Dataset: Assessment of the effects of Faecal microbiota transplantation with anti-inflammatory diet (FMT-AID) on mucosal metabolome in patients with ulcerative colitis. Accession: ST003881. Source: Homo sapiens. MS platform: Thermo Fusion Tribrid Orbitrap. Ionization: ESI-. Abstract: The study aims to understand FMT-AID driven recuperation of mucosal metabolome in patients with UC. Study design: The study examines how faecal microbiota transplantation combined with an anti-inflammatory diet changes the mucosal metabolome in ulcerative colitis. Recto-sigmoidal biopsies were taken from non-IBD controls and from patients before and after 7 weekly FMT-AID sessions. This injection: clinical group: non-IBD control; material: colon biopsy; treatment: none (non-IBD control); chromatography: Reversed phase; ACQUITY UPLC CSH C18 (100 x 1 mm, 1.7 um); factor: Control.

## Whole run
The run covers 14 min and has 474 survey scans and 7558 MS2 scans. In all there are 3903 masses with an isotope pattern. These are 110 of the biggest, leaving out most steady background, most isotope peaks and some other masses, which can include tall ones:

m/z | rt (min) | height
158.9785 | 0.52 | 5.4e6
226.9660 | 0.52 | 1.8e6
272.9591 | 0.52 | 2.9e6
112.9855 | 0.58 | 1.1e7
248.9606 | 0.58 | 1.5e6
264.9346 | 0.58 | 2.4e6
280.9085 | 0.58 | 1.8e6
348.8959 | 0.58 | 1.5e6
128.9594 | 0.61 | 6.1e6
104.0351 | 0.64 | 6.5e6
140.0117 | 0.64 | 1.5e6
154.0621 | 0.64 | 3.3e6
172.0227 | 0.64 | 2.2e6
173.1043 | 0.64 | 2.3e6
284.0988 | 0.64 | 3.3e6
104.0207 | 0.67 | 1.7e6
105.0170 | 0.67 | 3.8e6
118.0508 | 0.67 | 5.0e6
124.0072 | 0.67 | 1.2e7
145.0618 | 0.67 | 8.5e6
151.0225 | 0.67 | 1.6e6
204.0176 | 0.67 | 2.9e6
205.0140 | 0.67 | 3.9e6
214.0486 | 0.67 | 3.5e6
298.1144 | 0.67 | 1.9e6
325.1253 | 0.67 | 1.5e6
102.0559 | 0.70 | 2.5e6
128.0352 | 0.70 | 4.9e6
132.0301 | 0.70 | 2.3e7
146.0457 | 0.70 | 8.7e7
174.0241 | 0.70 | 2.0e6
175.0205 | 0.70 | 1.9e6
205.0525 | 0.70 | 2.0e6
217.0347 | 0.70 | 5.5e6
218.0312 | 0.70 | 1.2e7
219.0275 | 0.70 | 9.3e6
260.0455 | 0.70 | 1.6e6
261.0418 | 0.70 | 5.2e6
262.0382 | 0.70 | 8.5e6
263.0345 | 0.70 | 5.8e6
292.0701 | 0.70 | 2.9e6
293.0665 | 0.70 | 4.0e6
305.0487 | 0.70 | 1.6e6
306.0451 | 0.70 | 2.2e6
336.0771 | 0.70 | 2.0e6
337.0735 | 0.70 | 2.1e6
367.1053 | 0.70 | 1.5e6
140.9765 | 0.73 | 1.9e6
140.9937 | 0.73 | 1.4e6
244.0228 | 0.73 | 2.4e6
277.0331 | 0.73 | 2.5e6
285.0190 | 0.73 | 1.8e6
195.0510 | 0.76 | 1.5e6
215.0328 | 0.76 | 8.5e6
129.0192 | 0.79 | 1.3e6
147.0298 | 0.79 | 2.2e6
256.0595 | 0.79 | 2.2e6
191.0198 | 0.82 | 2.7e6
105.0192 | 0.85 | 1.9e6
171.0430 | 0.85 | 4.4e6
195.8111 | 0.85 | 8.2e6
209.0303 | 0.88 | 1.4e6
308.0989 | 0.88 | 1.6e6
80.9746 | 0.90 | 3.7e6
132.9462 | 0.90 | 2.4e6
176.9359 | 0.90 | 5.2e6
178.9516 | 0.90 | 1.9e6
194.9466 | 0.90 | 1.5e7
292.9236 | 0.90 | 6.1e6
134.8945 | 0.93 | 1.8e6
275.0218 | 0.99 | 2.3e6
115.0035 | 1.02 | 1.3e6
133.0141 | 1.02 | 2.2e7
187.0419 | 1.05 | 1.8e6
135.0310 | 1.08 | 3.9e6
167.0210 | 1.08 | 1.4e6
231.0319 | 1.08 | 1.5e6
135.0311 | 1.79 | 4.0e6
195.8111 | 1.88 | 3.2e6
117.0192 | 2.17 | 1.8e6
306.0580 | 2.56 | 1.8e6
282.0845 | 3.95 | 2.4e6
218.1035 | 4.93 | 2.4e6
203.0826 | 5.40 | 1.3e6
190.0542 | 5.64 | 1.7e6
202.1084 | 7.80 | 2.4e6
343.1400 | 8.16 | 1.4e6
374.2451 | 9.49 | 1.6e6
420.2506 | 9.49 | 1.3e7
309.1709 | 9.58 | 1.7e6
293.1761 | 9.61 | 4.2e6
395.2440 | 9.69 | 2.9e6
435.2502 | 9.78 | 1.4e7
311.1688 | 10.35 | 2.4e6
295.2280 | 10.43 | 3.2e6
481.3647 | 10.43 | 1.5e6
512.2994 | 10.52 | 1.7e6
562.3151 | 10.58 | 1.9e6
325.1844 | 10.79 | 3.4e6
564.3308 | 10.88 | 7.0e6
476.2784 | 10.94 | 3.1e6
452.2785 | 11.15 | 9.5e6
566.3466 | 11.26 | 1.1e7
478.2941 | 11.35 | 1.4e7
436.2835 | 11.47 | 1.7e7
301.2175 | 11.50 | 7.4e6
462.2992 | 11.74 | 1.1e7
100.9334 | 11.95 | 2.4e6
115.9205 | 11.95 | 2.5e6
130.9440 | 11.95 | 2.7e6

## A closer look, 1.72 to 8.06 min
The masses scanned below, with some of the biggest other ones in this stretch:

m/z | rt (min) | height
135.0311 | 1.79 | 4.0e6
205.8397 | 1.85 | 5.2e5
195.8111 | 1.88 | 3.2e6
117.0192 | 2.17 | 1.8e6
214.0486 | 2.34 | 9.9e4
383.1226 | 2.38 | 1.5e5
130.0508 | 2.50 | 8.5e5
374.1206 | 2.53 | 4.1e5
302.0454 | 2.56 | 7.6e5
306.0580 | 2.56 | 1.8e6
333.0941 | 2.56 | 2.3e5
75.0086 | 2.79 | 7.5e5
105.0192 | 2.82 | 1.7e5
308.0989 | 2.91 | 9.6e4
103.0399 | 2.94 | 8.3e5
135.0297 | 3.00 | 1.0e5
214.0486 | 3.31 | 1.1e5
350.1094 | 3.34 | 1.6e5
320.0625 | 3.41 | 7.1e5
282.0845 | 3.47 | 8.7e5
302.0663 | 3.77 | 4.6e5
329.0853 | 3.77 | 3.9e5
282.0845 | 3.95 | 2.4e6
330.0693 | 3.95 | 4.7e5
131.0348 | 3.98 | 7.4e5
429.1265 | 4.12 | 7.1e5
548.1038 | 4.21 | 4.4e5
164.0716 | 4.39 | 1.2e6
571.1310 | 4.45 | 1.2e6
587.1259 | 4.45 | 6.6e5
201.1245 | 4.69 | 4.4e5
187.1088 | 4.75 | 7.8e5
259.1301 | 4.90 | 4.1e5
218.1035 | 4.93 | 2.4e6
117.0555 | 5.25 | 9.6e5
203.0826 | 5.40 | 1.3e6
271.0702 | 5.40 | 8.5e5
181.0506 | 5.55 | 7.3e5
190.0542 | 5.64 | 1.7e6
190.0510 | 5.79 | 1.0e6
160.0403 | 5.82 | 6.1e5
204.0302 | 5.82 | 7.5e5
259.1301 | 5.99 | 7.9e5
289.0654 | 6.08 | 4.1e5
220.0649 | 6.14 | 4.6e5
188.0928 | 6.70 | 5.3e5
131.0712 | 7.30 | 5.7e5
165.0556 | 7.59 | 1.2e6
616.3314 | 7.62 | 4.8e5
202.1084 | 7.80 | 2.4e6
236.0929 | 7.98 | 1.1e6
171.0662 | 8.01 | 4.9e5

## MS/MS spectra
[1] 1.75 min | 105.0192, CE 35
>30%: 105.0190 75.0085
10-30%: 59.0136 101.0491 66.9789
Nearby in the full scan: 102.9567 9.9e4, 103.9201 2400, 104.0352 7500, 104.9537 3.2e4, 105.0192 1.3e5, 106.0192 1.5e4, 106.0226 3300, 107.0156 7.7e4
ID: Ion formula C3H5O4-; adduct and structure open.
Peak assignments:
  59.0136 C2H3O2-
  75.0085 C2H3O3-
  105.0190 C3H5O4- precursor

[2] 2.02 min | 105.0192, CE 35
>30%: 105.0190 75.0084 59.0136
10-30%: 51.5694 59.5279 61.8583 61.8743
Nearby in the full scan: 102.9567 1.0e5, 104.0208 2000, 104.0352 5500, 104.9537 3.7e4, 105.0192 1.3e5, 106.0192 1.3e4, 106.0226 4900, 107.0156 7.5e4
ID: Ion formula C3H5O4-; adduct and structure open. Class: Organooxygen compounds.
Peak assignments:
  59.0136 C2H3O2-
  75.0084 C2H3O3-
  105.0190 C3H5O4- precursor

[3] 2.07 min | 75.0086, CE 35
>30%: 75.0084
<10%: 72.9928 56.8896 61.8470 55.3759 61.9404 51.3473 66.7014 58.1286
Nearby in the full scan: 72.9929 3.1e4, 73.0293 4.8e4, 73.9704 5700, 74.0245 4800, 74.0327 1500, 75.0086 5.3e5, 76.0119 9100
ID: Best ion formula, uncertain: C2H3O3-.

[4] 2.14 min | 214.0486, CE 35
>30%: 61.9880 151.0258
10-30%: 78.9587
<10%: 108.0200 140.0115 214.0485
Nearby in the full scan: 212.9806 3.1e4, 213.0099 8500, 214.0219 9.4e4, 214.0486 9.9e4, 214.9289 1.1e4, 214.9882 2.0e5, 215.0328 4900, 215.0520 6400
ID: Ion formula C5H13NO6P-; adduct and structure open. Class: Glycerophospholipids.
Peak assignments:
  78.9587 O3P-
  140.0115 C2H7NO4P-
  214.0485 C5H13NO6P- precursor

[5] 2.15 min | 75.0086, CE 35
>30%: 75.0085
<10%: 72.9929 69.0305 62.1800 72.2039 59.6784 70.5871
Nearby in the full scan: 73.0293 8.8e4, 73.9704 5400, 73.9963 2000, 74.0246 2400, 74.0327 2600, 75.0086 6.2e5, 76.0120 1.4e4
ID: C2H3O3-; most likely C2H4O3 as [M-H]-. No structure assigned.

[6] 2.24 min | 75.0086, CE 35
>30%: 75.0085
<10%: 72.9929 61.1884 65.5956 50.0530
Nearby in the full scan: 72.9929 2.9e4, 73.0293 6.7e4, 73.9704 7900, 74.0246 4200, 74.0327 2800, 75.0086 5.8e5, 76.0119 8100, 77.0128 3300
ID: Ion formula C2H3O3-; adduct and structure open. This scan alone may not settle the call.

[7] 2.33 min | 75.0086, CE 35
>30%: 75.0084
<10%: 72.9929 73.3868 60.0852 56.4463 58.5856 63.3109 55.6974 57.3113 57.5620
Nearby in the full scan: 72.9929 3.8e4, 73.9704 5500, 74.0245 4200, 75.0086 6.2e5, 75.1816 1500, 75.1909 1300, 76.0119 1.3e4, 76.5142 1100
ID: C2H3O3-; most likely C2H4O3 as [M-H]-. No structure assigned.

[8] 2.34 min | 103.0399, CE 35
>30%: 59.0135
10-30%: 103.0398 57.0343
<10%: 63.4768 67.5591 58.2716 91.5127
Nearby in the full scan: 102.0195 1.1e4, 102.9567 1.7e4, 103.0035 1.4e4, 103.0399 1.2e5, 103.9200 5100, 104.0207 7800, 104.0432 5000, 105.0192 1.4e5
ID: Ion formula C4H7O3-; adduct and structure open.
Peak assignments:
  57.0343 C3H5O-
  59.0135 C2H3O2-
  103.0398 C4H7O3- precursor

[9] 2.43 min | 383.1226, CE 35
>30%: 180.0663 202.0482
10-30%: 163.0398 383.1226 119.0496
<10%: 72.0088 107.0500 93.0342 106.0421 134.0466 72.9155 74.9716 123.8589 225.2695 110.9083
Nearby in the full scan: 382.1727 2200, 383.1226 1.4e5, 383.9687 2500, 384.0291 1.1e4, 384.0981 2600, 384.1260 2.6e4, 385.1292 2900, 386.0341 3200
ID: Neutral formula C9H11NO3 ([2M+Na-2H]-); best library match Tyrosine, SMILES NC(Cc1ccc(O)cc1)C(=O)O. Class: Organic acids and derivatives > Carboxylic acids and derivatives.
Peak assignments:
  72.0088 C2H2NO2-
  93.0342 C6H5O- (*c1ccc(O)cc1)
  119.0496 C8H7O-
  163.0398 C9H7O3- (*C(Cc1ccc(O)cc1)C(=O)O)
  180.0663 C9H10NO3-
  202.0482 C9H9NNaO3-
  383.1226 C18H20N2NaO6- precursor

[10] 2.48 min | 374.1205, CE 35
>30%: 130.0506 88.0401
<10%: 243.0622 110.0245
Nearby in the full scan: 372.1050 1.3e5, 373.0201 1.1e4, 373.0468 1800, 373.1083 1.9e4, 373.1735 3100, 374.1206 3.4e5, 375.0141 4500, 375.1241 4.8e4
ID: C14H20N3O9- fits the precursor's mass; [M-H]- of C14H21N3O9. Structure not assigned.
Peak assignments:
  88.0401 C3H6NO2-
  130.0506 C5H8NO3-

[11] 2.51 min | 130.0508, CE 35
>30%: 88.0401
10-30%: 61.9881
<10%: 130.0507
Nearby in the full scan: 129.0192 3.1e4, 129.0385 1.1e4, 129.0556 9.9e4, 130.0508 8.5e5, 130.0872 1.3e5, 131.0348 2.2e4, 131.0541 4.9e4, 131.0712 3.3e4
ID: Ion formula C5H8NO3-; adduct and structure open. Class: Carboxylic acids and derivatives.
Peak assignments:
  88.0401 C3H6NO2-
  130.0507 C5H8NO3- precursor

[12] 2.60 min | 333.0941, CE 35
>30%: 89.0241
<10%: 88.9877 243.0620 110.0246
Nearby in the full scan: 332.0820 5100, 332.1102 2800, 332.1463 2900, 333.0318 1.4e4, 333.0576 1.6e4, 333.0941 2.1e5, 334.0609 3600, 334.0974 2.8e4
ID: C12H17N2O9-; most likely C12H18N2O9 as [M-H]-. No structure assigned.
Peak assignments:
  88.9877 C2HO4-
  89.0241 C3H5O3-
  110.0246 C5H4NO2-
  243.0620 C9H11N2O6-

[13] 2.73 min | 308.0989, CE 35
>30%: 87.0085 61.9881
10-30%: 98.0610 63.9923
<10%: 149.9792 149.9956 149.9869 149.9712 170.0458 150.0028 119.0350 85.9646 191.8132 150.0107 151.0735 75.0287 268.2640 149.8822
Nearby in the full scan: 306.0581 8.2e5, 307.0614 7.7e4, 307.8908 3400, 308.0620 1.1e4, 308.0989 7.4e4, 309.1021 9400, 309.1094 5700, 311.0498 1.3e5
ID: Ion formula C11H18NO9-; adduct and structure open. Class: Organooxygen compounds.
Peak assignments:
  87.0085 C3H3O3-
  98.0610 C5H8NO-
  119.0350 C4H7O4-
  170.0458 C7H8NO4-

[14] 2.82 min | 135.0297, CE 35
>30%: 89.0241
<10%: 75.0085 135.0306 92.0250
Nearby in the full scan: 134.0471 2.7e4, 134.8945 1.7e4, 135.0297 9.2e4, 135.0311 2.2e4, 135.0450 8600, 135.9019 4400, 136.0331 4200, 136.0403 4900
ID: Ion formula C4H7O5-; adduct and structure open.
Peak assignments:
  75.0085 C2H3O3-
  89.0241 C3H5O3-
  135.0306 C4H7O5- precursor

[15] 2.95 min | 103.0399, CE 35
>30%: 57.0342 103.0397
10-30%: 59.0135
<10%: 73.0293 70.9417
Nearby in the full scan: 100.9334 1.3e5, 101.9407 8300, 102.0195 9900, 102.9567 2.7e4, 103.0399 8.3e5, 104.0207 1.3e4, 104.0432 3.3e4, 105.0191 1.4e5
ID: Ion formula C4H7O3-; adduct and structure open.
Peak assignments:
  57.0342 C3H5O-
  59.0135 C2H3O2-
  73.0293 C3H5O2-
  103.0397 C4H7O3- precursor

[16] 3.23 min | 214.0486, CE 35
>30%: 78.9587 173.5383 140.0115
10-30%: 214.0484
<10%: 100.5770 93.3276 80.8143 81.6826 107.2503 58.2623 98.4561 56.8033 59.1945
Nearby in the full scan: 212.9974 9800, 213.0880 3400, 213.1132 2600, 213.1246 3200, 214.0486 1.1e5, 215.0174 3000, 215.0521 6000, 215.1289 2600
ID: Ion formula C5H13NO6P-; adduct and structure open.
Peak assignments:
  78.9587 O3P-
  140.0115 C2H7NO4P-
  214.0484 C5H13NO6P- precursor

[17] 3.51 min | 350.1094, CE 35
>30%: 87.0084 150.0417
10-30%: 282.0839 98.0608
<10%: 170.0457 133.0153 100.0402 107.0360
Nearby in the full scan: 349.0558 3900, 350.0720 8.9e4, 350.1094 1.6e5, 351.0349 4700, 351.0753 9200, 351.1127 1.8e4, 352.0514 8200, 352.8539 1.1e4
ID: C13H20NO10-; most likely C13H21NO10 as [M-H]-. No structure assigned. Class: Organooxygen compounds.
Peak assignments:
  87.0084 C3H3O3-
  98.0608 C5H8NO-
  170.0457 C7H8NO4-
Ranked candidates for C13H21NO10 [M-H]-:
  N-Acetyl-9-O-acetylneuraminic acid, CC(=O)NC1C(O)CC(O)(C(=O)O)OC1C(O)C(O)COC(C)=O: 47%
  7-O-Acetyl-N-acetylneuraminic acid, CC(=O)NC1C(O)CC(O)(C(=O)O)OC1C(OC(C)=O)C(O)CO: 10%
  CC(=O)NC(C(O)CC(=O)C(=O)O)C(O)C(O)C(O)COC(C)=O: 5%
  CC(=O)NC1C(O)CC(O)(C(=O)O)OC1C(O)C(CO)OC(C)=O: 4%
  CC(=O)NC1C(OC(C)=O)CC(O)(C(=O)O)OC1C(O)C(O)CO: 3%
  not listed: 31%

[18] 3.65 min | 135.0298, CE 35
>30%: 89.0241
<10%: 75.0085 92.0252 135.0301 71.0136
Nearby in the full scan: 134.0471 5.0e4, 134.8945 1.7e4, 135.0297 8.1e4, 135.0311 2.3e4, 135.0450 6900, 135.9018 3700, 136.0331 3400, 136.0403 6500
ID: Ion formula C4H7O5-; adduct and structure open. Possibly formed in the source.
Peak assignments:
  75.0085 C2H3O3-
  89.0241 C3H5O3-
  135.0301 C4H7O5- precursor

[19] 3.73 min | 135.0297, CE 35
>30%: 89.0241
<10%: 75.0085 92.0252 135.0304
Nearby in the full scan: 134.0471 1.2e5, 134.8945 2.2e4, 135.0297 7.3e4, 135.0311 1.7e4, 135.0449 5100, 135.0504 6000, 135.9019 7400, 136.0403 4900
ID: Ion formula C4H7O5-; adduct and structure open. Possibly formed in the source.
Peak assignments:
  75.0085 C2H3O3-
  89.0241 C3H5O3-
  135.0304 C4H7O5- precursor

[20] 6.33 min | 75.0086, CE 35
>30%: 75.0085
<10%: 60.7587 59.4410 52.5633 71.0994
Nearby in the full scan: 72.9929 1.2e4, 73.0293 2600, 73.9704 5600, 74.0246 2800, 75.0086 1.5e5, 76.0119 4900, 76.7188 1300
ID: Ion formula C2H3O3-; adduct and structure open. This scan alone may not settle the call.

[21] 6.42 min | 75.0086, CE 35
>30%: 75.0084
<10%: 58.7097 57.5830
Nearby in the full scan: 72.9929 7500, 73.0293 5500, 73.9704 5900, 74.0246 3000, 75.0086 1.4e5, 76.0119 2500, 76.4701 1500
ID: Ion formula C2H3O3-; adduct and structure open. This scan alone may not settle the call.

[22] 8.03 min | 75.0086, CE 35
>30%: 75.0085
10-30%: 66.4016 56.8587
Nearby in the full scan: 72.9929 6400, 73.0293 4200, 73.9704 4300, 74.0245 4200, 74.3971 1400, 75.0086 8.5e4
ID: Best ion formula, uncertain: C2H3O3-. Possibly formed in the source.

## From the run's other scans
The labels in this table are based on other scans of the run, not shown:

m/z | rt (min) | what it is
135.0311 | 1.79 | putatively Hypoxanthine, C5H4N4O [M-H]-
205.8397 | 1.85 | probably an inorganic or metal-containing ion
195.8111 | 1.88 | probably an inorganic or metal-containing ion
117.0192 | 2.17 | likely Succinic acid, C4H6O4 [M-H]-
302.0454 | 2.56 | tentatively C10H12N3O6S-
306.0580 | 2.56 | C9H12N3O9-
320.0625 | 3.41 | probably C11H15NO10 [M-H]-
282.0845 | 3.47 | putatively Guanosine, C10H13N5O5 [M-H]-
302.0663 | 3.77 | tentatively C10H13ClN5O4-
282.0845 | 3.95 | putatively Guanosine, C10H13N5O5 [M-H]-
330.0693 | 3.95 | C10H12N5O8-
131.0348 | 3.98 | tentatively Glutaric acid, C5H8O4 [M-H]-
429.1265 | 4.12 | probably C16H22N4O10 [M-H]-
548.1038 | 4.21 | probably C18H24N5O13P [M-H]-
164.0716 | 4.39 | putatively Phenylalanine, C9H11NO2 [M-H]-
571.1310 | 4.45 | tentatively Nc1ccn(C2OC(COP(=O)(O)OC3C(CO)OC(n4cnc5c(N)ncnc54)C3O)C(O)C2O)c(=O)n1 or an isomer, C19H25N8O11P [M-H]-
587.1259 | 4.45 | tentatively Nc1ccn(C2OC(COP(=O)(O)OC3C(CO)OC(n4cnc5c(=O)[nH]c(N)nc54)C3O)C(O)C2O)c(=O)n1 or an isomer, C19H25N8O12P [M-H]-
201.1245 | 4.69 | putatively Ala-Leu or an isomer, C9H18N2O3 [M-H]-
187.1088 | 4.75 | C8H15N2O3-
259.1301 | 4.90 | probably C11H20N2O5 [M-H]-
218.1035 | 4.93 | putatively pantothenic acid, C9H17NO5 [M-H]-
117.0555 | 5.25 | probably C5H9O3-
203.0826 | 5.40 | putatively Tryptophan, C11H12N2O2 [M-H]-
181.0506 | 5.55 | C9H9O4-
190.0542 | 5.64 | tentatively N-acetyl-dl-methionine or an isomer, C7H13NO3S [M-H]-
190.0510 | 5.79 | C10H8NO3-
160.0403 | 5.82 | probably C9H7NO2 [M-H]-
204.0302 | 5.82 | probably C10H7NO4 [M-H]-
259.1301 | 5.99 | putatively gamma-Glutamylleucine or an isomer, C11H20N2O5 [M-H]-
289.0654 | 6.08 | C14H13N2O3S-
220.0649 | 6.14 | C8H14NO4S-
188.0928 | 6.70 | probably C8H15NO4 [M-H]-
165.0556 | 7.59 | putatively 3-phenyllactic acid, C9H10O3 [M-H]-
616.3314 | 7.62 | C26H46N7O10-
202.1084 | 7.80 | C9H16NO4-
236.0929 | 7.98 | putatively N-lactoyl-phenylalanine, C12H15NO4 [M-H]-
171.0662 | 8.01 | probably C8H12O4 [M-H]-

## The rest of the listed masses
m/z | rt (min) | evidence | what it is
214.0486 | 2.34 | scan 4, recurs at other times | C5H13NO6P- (perhaps background, or a peak's tail)
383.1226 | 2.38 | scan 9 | putatively Tyrosine, C9H11NO3 [2M+Na-2H]-
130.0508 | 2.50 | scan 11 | C5H8NO3-
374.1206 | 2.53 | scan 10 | probably C14H21N3O9 [M-H]-
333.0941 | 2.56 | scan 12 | probably C12H18N2O9 [M-H]-
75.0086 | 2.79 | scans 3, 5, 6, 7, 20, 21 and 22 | probably C2H4O3 [M-H]-
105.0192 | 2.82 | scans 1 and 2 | C3H5O4-
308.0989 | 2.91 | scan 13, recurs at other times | C11H18NO9- (perhaps background, or a peak's tail)
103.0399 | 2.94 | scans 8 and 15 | C4H7O3-
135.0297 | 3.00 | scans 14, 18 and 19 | C4H7O5-
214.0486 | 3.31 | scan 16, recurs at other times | C5H13NO6P- (perhaps background, or a peak's tail)
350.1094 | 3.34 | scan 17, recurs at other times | probably C13H21NO10 [M-H]- (perhaps background, or a peak's tail)
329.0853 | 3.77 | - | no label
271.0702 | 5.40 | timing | probably [M-H+HCOONa]- of the molecule that gives 203.0826 (putatively Tryptophan)
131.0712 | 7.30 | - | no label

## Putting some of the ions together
- At 5.40 min, 2 masses probably come from one molecule, putatively Tryptophan (C11H12N2O2): 203.0826 [M-H]- and 271.0702 [M-H+HCOONa]-.